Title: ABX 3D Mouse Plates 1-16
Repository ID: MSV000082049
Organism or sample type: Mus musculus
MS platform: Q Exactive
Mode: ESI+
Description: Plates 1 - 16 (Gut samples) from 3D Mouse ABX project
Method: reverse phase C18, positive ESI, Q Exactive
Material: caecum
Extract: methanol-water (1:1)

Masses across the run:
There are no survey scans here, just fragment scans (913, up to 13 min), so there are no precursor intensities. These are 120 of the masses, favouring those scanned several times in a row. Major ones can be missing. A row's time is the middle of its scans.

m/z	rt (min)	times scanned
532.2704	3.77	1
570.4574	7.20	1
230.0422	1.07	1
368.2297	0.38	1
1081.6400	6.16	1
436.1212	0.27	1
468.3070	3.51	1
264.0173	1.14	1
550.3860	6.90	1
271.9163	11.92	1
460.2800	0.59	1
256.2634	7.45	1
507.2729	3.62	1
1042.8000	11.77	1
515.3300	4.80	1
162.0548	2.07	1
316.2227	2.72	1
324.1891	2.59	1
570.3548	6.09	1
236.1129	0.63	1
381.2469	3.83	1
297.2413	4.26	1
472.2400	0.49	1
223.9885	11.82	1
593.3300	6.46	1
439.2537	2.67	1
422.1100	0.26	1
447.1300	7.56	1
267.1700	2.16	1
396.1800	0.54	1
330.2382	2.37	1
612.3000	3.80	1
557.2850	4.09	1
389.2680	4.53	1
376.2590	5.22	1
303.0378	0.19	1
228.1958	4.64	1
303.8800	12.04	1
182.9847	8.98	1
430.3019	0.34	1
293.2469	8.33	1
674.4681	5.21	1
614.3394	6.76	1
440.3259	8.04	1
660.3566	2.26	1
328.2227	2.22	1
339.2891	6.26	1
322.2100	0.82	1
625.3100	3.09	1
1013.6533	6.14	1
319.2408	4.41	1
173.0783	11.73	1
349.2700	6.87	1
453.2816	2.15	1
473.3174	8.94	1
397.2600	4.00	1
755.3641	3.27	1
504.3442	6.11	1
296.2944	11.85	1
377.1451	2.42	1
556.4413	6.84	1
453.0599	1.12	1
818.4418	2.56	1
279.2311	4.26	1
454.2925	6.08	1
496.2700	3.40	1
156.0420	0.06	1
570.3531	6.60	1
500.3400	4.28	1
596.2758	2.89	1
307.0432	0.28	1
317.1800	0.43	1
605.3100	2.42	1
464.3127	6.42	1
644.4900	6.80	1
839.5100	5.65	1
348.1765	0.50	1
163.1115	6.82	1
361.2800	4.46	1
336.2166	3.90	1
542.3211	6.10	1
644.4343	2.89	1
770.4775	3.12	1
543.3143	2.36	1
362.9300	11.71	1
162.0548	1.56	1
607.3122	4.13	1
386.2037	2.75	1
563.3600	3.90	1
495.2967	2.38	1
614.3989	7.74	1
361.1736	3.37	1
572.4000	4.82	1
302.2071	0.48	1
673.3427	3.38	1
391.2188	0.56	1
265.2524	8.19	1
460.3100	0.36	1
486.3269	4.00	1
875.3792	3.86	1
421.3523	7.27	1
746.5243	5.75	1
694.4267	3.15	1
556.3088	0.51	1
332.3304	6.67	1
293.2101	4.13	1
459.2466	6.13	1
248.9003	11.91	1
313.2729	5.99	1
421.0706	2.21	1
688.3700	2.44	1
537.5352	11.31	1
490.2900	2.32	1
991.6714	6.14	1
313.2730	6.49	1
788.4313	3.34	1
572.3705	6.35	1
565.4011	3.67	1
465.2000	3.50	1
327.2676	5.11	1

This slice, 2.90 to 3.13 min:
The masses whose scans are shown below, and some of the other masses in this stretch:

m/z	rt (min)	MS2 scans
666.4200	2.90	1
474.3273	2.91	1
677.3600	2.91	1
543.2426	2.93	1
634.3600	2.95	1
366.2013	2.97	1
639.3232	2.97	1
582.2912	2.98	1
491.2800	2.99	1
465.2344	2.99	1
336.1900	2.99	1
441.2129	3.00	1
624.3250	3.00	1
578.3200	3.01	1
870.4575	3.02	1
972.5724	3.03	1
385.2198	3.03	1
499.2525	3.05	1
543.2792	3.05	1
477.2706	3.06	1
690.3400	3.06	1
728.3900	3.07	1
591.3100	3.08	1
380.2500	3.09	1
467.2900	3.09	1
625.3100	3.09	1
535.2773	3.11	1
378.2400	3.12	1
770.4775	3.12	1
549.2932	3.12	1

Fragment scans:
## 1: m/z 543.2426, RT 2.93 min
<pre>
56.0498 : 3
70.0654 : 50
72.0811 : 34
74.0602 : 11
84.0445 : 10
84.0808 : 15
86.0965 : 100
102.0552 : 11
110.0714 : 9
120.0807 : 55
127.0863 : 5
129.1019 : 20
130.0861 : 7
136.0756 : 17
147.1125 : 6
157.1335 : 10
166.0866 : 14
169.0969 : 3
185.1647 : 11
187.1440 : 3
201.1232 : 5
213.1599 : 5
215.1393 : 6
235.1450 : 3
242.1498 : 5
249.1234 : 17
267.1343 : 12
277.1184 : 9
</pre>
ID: Tentative composition C27H35N4O8+. Estimated probability 0.89.
Annotated peaks: 277.1184 = C14H17N2O4+; 267.1343 = C13H19N2O4+; 249.1234 = C13H17N2O3+; 242.1498 = C11H20N3O3+; 215.1393 = C10H19N2O3+; 213.1599 = C11H21N2O2+; 201.1232 = C9H17N2O3+; 185.1647 = C10H21N2O+; 166.0866 = C9H12NO2+; 157.1335 = C8H17N2O+; 147.1125 = C6H15N2O2+; 136.0756 = C8H10NO+; 130.0861 = C6H12NO2+; 129.1019 = C6H13N2O+; 127.0863 = C6H11N2O+; 120.0807 = C8H10N+; 110.0714 = C5H8N3+; 102.0552 = C4H8NO2+; 86.0965 = C5H12N+; 84.0808 = C5H10N+; 84.0445 = C4H6NO+; 74.0602 = C3H8NO+; 72.0811 = C4H10N+; 70.0654 = C4H8N+

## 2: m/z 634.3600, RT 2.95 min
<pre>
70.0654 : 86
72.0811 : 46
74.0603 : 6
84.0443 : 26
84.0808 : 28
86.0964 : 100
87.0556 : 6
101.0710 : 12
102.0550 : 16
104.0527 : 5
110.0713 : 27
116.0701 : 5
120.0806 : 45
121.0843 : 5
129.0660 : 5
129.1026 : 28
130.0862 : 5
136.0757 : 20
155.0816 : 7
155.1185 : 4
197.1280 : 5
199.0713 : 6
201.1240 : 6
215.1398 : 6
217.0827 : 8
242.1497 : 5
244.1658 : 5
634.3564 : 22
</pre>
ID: Fragments with one fitting formula: 155.0816 C7H11N2O2+, 136.0757 C8H10NO+, 130.0862 C6H12NO2+, 129.1026 C6H13N2O+, 120.0806 C8H10N+, 116.0701 C5H10NO2+, 110.0713 C5H8N3+, 102.0550 C4H8NO2+, 101.0710 C4H9N2O+, 87.0556 C3H7N2O+, 86.0964 C5H12N+, 84.0808 C5H10N+, 84.0443 C4H6NO+, 74.0603 C3H8NO+, 72.0811 C4H10N+, 70.0654 C4H8N+. Formula: undetermined. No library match.

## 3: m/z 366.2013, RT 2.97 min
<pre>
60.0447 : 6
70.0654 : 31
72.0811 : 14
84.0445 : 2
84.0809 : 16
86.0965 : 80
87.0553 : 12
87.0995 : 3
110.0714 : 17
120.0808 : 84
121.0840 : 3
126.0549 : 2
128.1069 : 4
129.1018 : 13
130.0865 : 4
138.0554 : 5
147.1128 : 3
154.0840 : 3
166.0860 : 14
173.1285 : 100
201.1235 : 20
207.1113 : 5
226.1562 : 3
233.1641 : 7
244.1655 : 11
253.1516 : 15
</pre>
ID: Tentatively Ser-Leu-Phe, CC(C)CC(NC(=O)C(N)CO)C(=O)NC(Cc1ccccc1)C(=O)O or a related isomer (C18H27N3O5, [M+H]+). Estimated probability 0.52. Class: Polypeptides.
Candidates for C18H27N3O5 [M+H]+, with the chance of each: Ser-Leu-Phe, CC(C)CC(NC(=O)C(N)CO)C(=O)NC(Cc1ccccc1)C(=O)O 0.26; Ser-Ile-Phe, CCC(C)C(NC(=O)C(N)CO)C(=O)NC(Cc1ccccc1)C(=O)O 0.07; something else 0.67
Annotated peaks: 244.1655 = C11H22N3O3+; 233.1641 = C14H21N2O+; 201.1235 = C9H17N2O3+; 173.1285 = C8H17N2O2+; 166.0860 = C9H12NO2+; 138.0554 = C7H8NO2+; 129.1018 = C6H13N2O+; 120.0808 = C8H10N+; 110.0714 = C5H8N3+; 87.0553 = C3H7N2O+; 86.0965 = C5H12N+; 84.0809 = C5H10N+; 72.0811 = C4H10N+; 70.0654 = C4H8N+; 60.0447 = C2H6NO+

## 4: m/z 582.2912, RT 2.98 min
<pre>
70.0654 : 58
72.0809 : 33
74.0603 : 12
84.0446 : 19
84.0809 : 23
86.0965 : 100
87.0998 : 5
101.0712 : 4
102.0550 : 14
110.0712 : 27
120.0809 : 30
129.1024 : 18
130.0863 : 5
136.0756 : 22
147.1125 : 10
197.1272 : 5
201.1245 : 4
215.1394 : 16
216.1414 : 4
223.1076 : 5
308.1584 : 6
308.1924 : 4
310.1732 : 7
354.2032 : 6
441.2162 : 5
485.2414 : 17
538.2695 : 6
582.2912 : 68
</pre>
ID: Ion C25H45N5NaO7S+, likely [M+Na]+ of C25H45N5O7S; structure open. Another ion of the same compound would help confirm this. Estimated probability 0.74.
Annotated peaks: 582.2912 = precursor; 308.1924 = C11H26N5O5+; 308.1584 = C13H23N3NaO4+; 223.1076 = C11H15N2O3+; 215.1394 = C10H19N2O3+; 201.1245 = C12H18NaO+; 147.1125 = C6H15N2O2+; 136.0756 = C8H10NO+; 130.0863 = C6H12NO2+; 129.1024 = C6H13N2O+; 120.0809 = C8H10N+; 110.0712 = C5H8N3+; 102.0550 = C4H8NO2+; 101.0712 = C4H9N2O+; 86.0965 = C5H12N+; 84.0809 = C5H10N+; 84.0446 = C4H6NO+; 74.0603 = C3H8NO+; 72.0809 = C4H10N+; 70.0654 = C4H8N+

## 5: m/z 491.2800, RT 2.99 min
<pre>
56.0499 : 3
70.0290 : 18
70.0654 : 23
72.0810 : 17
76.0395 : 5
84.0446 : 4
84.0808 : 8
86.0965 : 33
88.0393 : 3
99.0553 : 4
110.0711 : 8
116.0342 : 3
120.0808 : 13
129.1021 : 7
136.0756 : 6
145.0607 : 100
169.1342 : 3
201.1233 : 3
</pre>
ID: Fragments with one fitting formula: 145.0607 C5H9N2O3+, 136.0756 C8H10NO+, 129.1021 C6H13N2O+, 120.0808 C8H10N+, 110.0711 C5H8N3+, 86.0965 C5H12N+, 84.0808 C5H10N+, 76.0395 C2H6NO2+, 72.0810 C4H10N+, 70.0654 C4H8N+, 70.0290 C3H4NO+. Formula: undetermined. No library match.

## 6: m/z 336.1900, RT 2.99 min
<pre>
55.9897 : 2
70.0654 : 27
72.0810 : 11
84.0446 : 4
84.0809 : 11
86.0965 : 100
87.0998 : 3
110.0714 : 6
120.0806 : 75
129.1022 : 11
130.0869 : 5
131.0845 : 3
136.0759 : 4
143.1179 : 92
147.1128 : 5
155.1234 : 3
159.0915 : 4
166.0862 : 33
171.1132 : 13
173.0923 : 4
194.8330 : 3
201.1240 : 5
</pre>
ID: Ion C17H26N3O4+, likely [M+H]+ of C17H25N3O4; structure open. Estimated probability 0.96.
Candidates for C17H25N3O4 [M+H]+, with the chance of each: Gly-Ile-Phe, CCC(C)C(NC(=O)CN)C(=O)NC(Cc1ccccc1)C(=O)O 0.22; Gly-Leu-Phe, CC(C)CC(NC(=O)CN)C(=O)NC(Cc1ccccc1)C(=O)O 0.19; something else 0.59
Annotated peaks: 201.1240 = C9H17N2O3+; 171.1132 = C8H15N2O2+; 166.0862 = C9H12NO2+; 147.1128 = C6H15N2O2+; 143.1179 = C7H15N2O+; 136.0759 = C8H10NO+; 130.0869 = C6H12NO2+; 129.1022 = C6H13N2O+; 120.0806 = C8H10N+; 110.0714 = C5H8N3+; 86.0965 = C5H12N+; 84.0809 = C5H10N+; 84.0446 = C4H6NO+; 72.0810 = C4H10N+; 70.0654 = C4H8N+

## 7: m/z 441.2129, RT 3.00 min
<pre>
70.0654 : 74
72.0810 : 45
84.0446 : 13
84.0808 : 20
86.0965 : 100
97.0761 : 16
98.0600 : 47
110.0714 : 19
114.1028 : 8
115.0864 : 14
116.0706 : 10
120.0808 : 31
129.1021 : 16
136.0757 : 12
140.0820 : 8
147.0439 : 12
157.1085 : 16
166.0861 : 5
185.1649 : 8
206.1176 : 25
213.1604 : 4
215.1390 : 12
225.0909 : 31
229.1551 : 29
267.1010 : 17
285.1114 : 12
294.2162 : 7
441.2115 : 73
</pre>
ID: Formula candidates: C23H29N4O5+, score 0.75. If right, neutral C23H28N4O5, [M+H]+. If C23H29N4O5+: assigned product ions: 285.1114 C17H17O4+, 267.1010 C17H15O3+, 229.1551 C11H21N2O3+, 225.0909 C15H13O2+, 215.1390 C10H19N2O3+, 213.1604 C11H21N2O2+, 206.1176 C12H16NO2+, 185.1649 C10H21N2O+, 166.0861 C9H12NO2+, 157.1085 C6H13N4O+, 147.0439 C9H7O2+, 140.0820 C6H10N3O+, 136.0757 C8H10NO+, 129.1021 C6H13N2O+, 120.0808 C8H10N+, 116.0706 C5H10NO2+, 115.0864 C5H11N2O+, 114.1028 C5H12N3+, 110.0714 C5H8N3+, 98.0600 C5H8NO+, 97.0761 C5H9N2+, 86.0965 C5H12N+, 84.0808 C5H10N+, 84.0446 C4H6NO+, 72.0810 C4H10N+, 70.0654 C4H8N+. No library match.

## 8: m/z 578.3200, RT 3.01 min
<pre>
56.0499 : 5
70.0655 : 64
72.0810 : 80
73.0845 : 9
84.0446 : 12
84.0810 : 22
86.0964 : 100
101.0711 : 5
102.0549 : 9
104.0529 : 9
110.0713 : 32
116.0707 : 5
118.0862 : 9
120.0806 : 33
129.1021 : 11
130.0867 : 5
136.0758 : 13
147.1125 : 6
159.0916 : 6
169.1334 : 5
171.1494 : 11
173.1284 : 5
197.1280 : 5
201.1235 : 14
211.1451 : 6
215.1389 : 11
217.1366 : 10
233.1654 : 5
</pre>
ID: Composition C25H48N5O8S+; not identified further. Another ion of the same compound would help confirm this. Estimated probability 0.92.
Annotated peaks: 233.1654 = C14H21N2O+; 217.1366 = C10H21N2OS+; 215.1389 = C10H19N2O3+; 211.1451 = C11H19N2O2+; 201.1235 = C9H17N2O3+; 197.1280 = C10H17N2O2+; 173.1284 = C8H17N2O2+; 171.1494 = C9H19N2O+; 169.1334 = C9H17N2O+; 159.0916 = C10H11N2+; 147.1125 = C6H15N2O2+; 136.0758 = C8H10NO+; 130.0867 = C6H12NO2+; 129.1021 = C6H13N2O+; 120.0806 = C8H10N+; 118.0862 = C5H12NO2+; 116.0707 = C5H10NO2+; 110.0713 = C5H8N3+; 104.0529 = C4H10NS+; 102.0549 = C4H8NO2+; 101.0711 = C4H9N2O+; 86.0964 = C5H12N+; 84.0810 = C5H10N+; 84.0446 = C4H6NO+; 72.0810 = C4H10N+; 70.0655 = C4H8N+; 56.0499 = C3H6N+

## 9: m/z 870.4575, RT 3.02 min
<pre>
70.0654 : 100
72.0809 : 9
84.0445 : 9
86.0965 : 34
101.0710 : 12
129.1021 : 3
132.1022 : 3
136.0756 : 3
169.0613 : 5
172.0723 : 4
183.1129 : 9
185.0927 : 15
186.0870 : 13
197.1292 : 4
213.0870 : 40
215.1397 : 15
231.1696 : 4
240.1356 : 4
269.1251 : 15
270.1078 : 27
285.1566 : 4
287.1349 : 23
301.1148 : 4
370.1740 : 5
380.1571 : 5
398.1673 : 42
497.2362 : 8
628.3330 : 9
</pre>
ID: Ion C38H64N9O14+, likely [M+H]+ of C38H63N9O14; structure open. Estimated probability 0.74.
Annotated peaks: 370.1740 = C16H20N9O2+; 270.1078 = C11H16N3O5+; 231.1696 = C11H23N2O3+; 215.1397 = C10H19N2O3+; 213.0870 = C9H13N2O4+; 186.0870 = C7H12N3O3+; 185.0927 = C8H13N2O3+; 183.1129 = C9H15N2O2+; 172.0723 = C6H10N3O3+; 169.0613 = C7H9N2O3+; 101.0710 = C4H9N2O+; 86.0965 = C5H12N+; 84.0445 = C4H6NO+; 72.0809 = C4H10N+; 70.0654 = C4H8N+

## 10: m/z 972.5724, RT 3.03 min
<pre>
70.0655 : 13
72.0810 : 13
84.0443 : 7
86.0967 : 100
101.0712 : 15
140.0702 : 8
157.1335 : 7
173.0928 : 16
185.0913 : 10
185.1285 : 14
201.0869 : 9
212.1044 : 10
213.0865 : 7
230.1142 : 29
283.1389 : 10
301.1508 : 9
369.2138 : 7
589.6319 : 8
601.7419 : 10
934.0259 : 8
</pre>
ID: Fragments with one fitting formula: 157.1335 C8H17N2O+, 101.0712 C4H9N2O+, 86.0967 C5H12N+, 84.0443 C4H6NO+, 72.0810 C4H10N+, 70.0655 C4H8N+. Formula: undetermined. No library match.

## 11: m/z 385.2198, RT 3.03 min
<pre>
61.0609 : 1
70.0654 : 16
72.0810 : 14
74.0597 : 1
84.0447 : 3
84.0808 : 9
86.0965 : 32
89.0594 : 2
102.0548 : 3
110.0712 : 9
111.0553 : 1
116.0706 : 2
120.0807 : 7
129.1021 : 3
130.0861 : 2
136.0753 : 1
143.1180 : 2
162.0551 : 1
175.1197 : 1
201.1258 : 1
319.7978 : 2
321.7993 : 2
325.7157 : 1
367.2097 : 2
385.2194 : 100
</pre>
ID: Formula candidates: C16H29N6O5+, score 0.53. If right, neutral C16H28N6O5, [M+H]+. If C16H29N6O5+: fragments: 367.2097 C16H27N6O4+, 175.1197 C6H15N4O2+, 162.0551 C9H8NO2+, 143.1180 C7H15N2O+, 136.0753 C8H10NO+, 130.0861 C6H12NO2+, 129.1021 C6H13N2O+, 120.0807 C8H10N+, 116.0706 C5H10NO2+, 110.0712 C5H8N3+, 102.0548 C4H8NO2+, 89.0594 C4H9O2+, 86.0965 C5H12N+, 84.0808 C5H10N+, 84.0447 C4H6NO+, 72.0810 C4H10N+, 70.0654 C4H8N+. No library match.

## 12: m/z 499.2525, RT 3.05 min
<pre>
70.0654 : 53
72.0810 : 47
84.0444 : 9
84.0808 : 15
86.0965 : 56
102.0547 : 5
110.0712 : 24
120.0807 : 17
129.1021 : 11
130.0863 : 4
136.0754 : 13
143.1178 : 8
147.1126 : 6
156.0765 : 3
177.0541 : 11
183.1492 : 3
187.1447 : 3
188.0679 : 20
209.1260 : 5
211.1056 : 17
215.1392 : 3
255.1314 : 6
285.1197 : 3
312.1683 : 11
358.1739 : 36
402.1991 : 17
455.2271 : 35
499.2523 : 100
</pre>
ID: Ion C24H36N4NaO6+, likely [M+Na]+ of C24H36N4O6; structure open. A better scan would help confirm this. Estimated probability 0.90.
Candidates for C24H36N4O6 [M+Na]+, with the chance of each: CCC(C)C(N)C(=O)NC(C(=O)NC(Cc1ccccc1)C(=O)N1CCCC1C(=O)O)C(C)O (in silico) 0.08; CCC(C)C(NC(=O)C(N)C(C)O)C(=O)NC(Cc1ccccc1)C(=O)N1CCCC1C(=O)O (in silico) 0.03; something else 0.89
Annotated peaks: 499.2523 = precursor; 402.1991 = C19H29N3NaO5+ (C5H7NO lost); 358.1739 = C17H25N3NaO4+; 312.1683 = C16H23N3NaO2+; 285.1197 = C11H17N4O5+; 255.1314 = C10H20N2NaO4+; 215.1392 = C10H19N2O3+; 211.1056 = C8H16N2NaO3+; 209.1260 = C9H18N2NaO2+; 188.0679 = C9H11NNaO2+; 187.1447 = C9H19N2O2+; 183.1492 = C10H19N2O+; 177.0541 = C10H9O3+; 156.0765 = C6H10N3O2+; 147.1126 = C6H15N2O2+; 143.1178 = C7H15N2O+; 136.0754 = C8H10NO+; 130.0863 = C6H12NO2+; 129.1021 = C6H13N2O+; 120.0807 = C8H10N+; 110.0712 = C5H8N3+; 102.0547 = C4H8NO2+; 86.0965 = C5H12N+; 84.0808 = C5H10N+; 84.0444 = C4H6NO+; 72.0810 = C4H10N+; 70.0654 = C4H8N+

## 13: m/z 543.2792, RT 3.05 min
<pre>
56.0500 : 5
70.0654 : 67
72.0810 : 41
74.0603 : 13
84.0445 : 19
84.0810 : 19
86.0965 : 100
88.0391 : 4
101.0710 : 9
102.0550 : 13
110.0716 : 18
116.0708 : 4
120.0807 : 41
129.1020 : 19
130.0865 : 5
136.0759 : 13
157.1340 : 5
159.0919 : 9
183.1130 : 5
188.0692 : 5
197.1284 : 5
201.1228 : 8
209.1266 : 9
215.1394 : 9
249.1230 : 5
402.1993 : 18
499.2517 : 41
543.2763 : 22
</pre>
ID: Fragments with one fitting formula: 159.0919 C10H11N2+, 136.0759 C8H10NO+, 129.1020 C6H13N2O+, 120.0807 C8H10N+, 102.0550 C4H8NO2+, 101.0710 C4H9N2O+, 86.0965 C5H12N+, 84.0810 C5H10N+, 84.0445 C4H6NO+, 74.0603 C3H8NO+, 72.0810 C4H10N+, 70.0654 C4H8N+. Formula: undetermined. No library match.

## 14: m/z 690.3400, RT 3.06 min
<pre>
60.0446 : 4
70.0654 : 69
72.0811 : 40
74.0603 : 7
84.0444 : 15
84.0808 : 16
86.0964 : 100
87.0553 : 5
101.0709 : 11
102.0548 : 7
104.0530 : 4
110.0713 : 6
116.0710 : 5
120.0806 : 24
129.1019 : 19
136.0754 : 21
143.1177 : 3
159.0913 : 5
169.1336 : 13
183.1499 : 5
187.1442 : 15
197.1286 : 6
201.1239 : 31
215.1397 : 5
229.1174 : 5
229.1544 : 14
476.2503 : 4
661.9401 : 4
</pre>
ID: Fragments with one fitting formula: 169.1336 C9H17N2O+, 159.0913 C10H11N2+, 136.0754 C8H10NO+, 120.0806 C8H10N+, 110.0713 C5H8N3+, 102.0548 C4H8NO2+, 101.0709 C4H9N2O+, 87.0553 C3H7N2O+, 86.0964 C5H12N+, 84.0808 C5H10N+, 84.0444 C4H6NO+, 74.0603 C3H8NO+, 72.0811 C4H10N+, 70.0654 C4H8N+. Formula: undetermined. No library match.

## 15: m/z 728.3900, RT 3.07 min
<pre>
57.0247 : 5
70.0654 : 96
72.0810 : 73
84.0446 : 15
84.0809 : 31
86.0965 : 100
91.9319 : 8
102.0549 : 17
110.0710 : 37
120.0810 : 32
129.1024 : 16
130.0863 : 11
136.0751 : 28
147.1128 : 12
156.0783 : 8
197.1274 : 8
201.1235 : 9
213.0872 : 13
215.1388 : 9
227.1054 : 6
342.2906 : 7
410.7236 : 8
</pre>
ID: Fragments with one fitting formula: 147.1128 C6H15N2O2+, 130.0863 C6H12NO2+, 129.1024 C6H13N2O+, 120.0810 C8H10N+, 110.0710 C5H8N3+, 102.0549 C4H8NO2+, 86.0965 C5H12N+, 84.0809 C5H10N+, 84.0446 C4H6NO+, 72.0810 C4H10N+, 70.0654 C4H8N+. Formula: undetermined. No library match.

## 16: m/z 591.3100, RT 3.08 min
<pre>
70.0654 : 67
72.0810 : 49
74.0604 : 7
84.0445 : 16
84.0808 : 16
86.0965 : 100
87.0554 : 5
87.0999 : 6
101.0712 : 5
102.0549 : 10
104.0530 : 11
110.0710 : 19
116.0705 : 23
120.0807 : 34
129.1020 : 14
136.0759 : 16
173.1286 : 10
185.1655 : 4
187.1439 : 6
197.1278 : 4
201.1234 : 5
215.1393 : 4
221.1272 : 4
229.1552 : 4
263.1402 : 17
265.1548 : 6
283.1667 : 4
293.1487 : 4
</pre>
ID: Fragments with one fitting formula: 173.1286 C8H17N2O2+, 136.0759 C8H10NO+, 129.1020 C6H13N2O+, 120.0807 C8H10N+, 116.0705 C5H10NO2+, 110.0710 C5H8N3+, 102.0549 C4H8NO2+, 101.0712 C4H9N2O+, 86.0965 C5H12N+, 84.0808 C5H10N+, 84.0445 C4H6NO+, 74.0604 C3H8NO+, 72.0810 C4H10N+, 70.0654 C4H8N+. Formula candidates: C31H47N2O7S+, score 0.16. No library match.

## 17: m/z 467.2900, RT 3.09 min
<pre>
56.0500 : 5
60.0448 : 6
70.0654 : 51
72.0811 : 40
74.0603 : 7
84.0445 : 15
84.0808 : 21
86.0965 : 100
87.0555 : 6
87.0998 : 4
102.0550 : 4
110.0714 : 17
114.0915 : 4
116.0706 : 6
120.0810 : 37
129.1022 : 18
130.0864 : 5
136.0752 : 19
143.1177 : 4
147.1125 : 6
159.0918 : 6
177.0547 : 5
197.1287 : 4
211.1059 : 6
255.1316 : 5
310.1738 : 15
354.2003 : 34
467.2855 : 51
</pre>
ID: Fragments with one fitting formula: 159.0918 C10H11N2+, 147.1125 C6H15N2O2+, 130.0864 C6H12NO2+, 129.1022 C6H13N2O+, 120.0810 C8H10N+, 116.0706 C5H10NO2+, 110.0714 C5H8N3+, 87.0555 C3H7N2O+, 86.0965 C5H12N+, 84.0808 C5H10N+, 84.0445 C4H6NO+, 74.0603 C3H8NO+, 72.0811 C4H10N+, 70.0654 C4H8N+, 60.0448 C2H6NO+. Formula: undetermined. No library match.

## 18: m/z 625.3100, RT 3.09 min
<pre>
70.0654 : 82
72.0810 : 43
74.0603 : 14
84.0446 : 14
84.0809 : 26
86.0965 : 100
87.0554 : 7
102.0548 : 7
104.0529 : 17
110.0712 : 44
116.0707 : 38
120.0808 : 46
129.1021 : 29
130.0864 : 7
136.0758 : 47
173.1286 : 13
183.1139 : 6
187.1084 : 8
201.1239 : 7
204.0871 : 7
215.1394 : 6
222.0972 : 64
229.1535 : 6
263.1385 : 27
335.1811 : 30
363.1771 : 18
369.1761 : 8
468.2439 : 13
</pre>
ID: Tentative composition C29H45N4O11+. Estimated probability 0.68.
Annotated peaks: 468.2439 = C20H38NO11+; 363.1771 = C15H27N2O8+; 335.1811 = C14H27N2O7+; 263.1385 = C14H19N2O3+; 222.0972 = C8H16NO6+; 215.1394 = C10H19N2O3+; 204.0871 = C8H14NO5+; 201.1239 = C9H17N2O3+; 187.1084 = C8H15N2O3+; 173.1286 = C8H17N2O2+; 136.0758 = C8H10NO+; 130.0864 = C6H12NO2+; 129.1021 = C6H13N2O+; 120.0808 = C8H10N+; 116.0707 = C5H10NO2+; 110.0712 = C5H8N3+; 102.0548 = C4H8NO2+; 87.0554 = C3H7N2O+; 86.0965 = C5H12N+; 84.0809 = C5H10N+; 84.0446 = C4H6NO+; 74.0603 = C3H8NO+; 72.0810 = C4H10N+; 70.0654 = C4H8N+

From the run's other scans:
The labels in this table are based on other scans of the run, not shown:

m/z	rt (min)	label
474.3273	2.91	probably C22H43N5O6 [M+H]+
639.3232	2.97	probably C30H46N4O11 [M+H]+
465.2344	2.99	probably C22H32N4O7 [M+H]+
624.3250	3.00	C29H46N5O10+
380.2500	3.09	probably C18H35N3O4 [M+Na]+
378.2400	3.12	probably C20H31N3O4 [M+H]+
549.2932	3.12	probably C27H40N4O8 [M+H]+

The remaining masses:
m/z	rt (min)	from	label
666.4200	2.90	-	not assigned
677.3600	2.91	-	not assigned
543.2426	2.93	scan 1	tentatively C27H35N4O8+
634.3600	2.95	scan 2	not assigned
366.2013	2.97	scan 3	tentatively Ser-Leu-Phe or an isomer, C18H27N3O5 [M+H]+
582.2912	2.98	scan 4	probably C25H45N5O7S [M+Na]+
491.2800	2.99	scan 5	not assigned
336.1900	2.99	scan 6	probably C17H25N3O4 [M+H]+
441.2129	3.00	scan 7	not assigned
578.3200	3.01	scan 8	probably C25H48N5O8S+
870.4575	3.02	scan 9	probably C38H63N9O14 [M+H]+
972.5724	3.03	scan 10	not assigned
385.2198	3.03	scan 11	not assigned
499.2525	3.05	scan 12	probably C24H36N4O6 [M+Na]+
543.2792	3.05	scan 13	not assigned
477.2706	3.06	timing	probably [M+H]+ of the molecule that gives 499.2525 (C24H36N4O6)
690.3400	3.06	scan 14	not assigned
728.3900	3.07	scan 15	not assigned
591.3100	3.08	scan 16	not assigned
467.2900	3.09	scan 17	not assigned
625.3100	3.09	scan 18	tentatively C29H45N4O11+
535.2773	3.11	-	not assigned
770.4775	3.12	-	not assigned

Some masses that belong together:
- At 3.05 min, 2 masses probably come from one molecule, C24H36N4O6: 499.2525 [M+Na]+ and 477.2706 [M+H]+.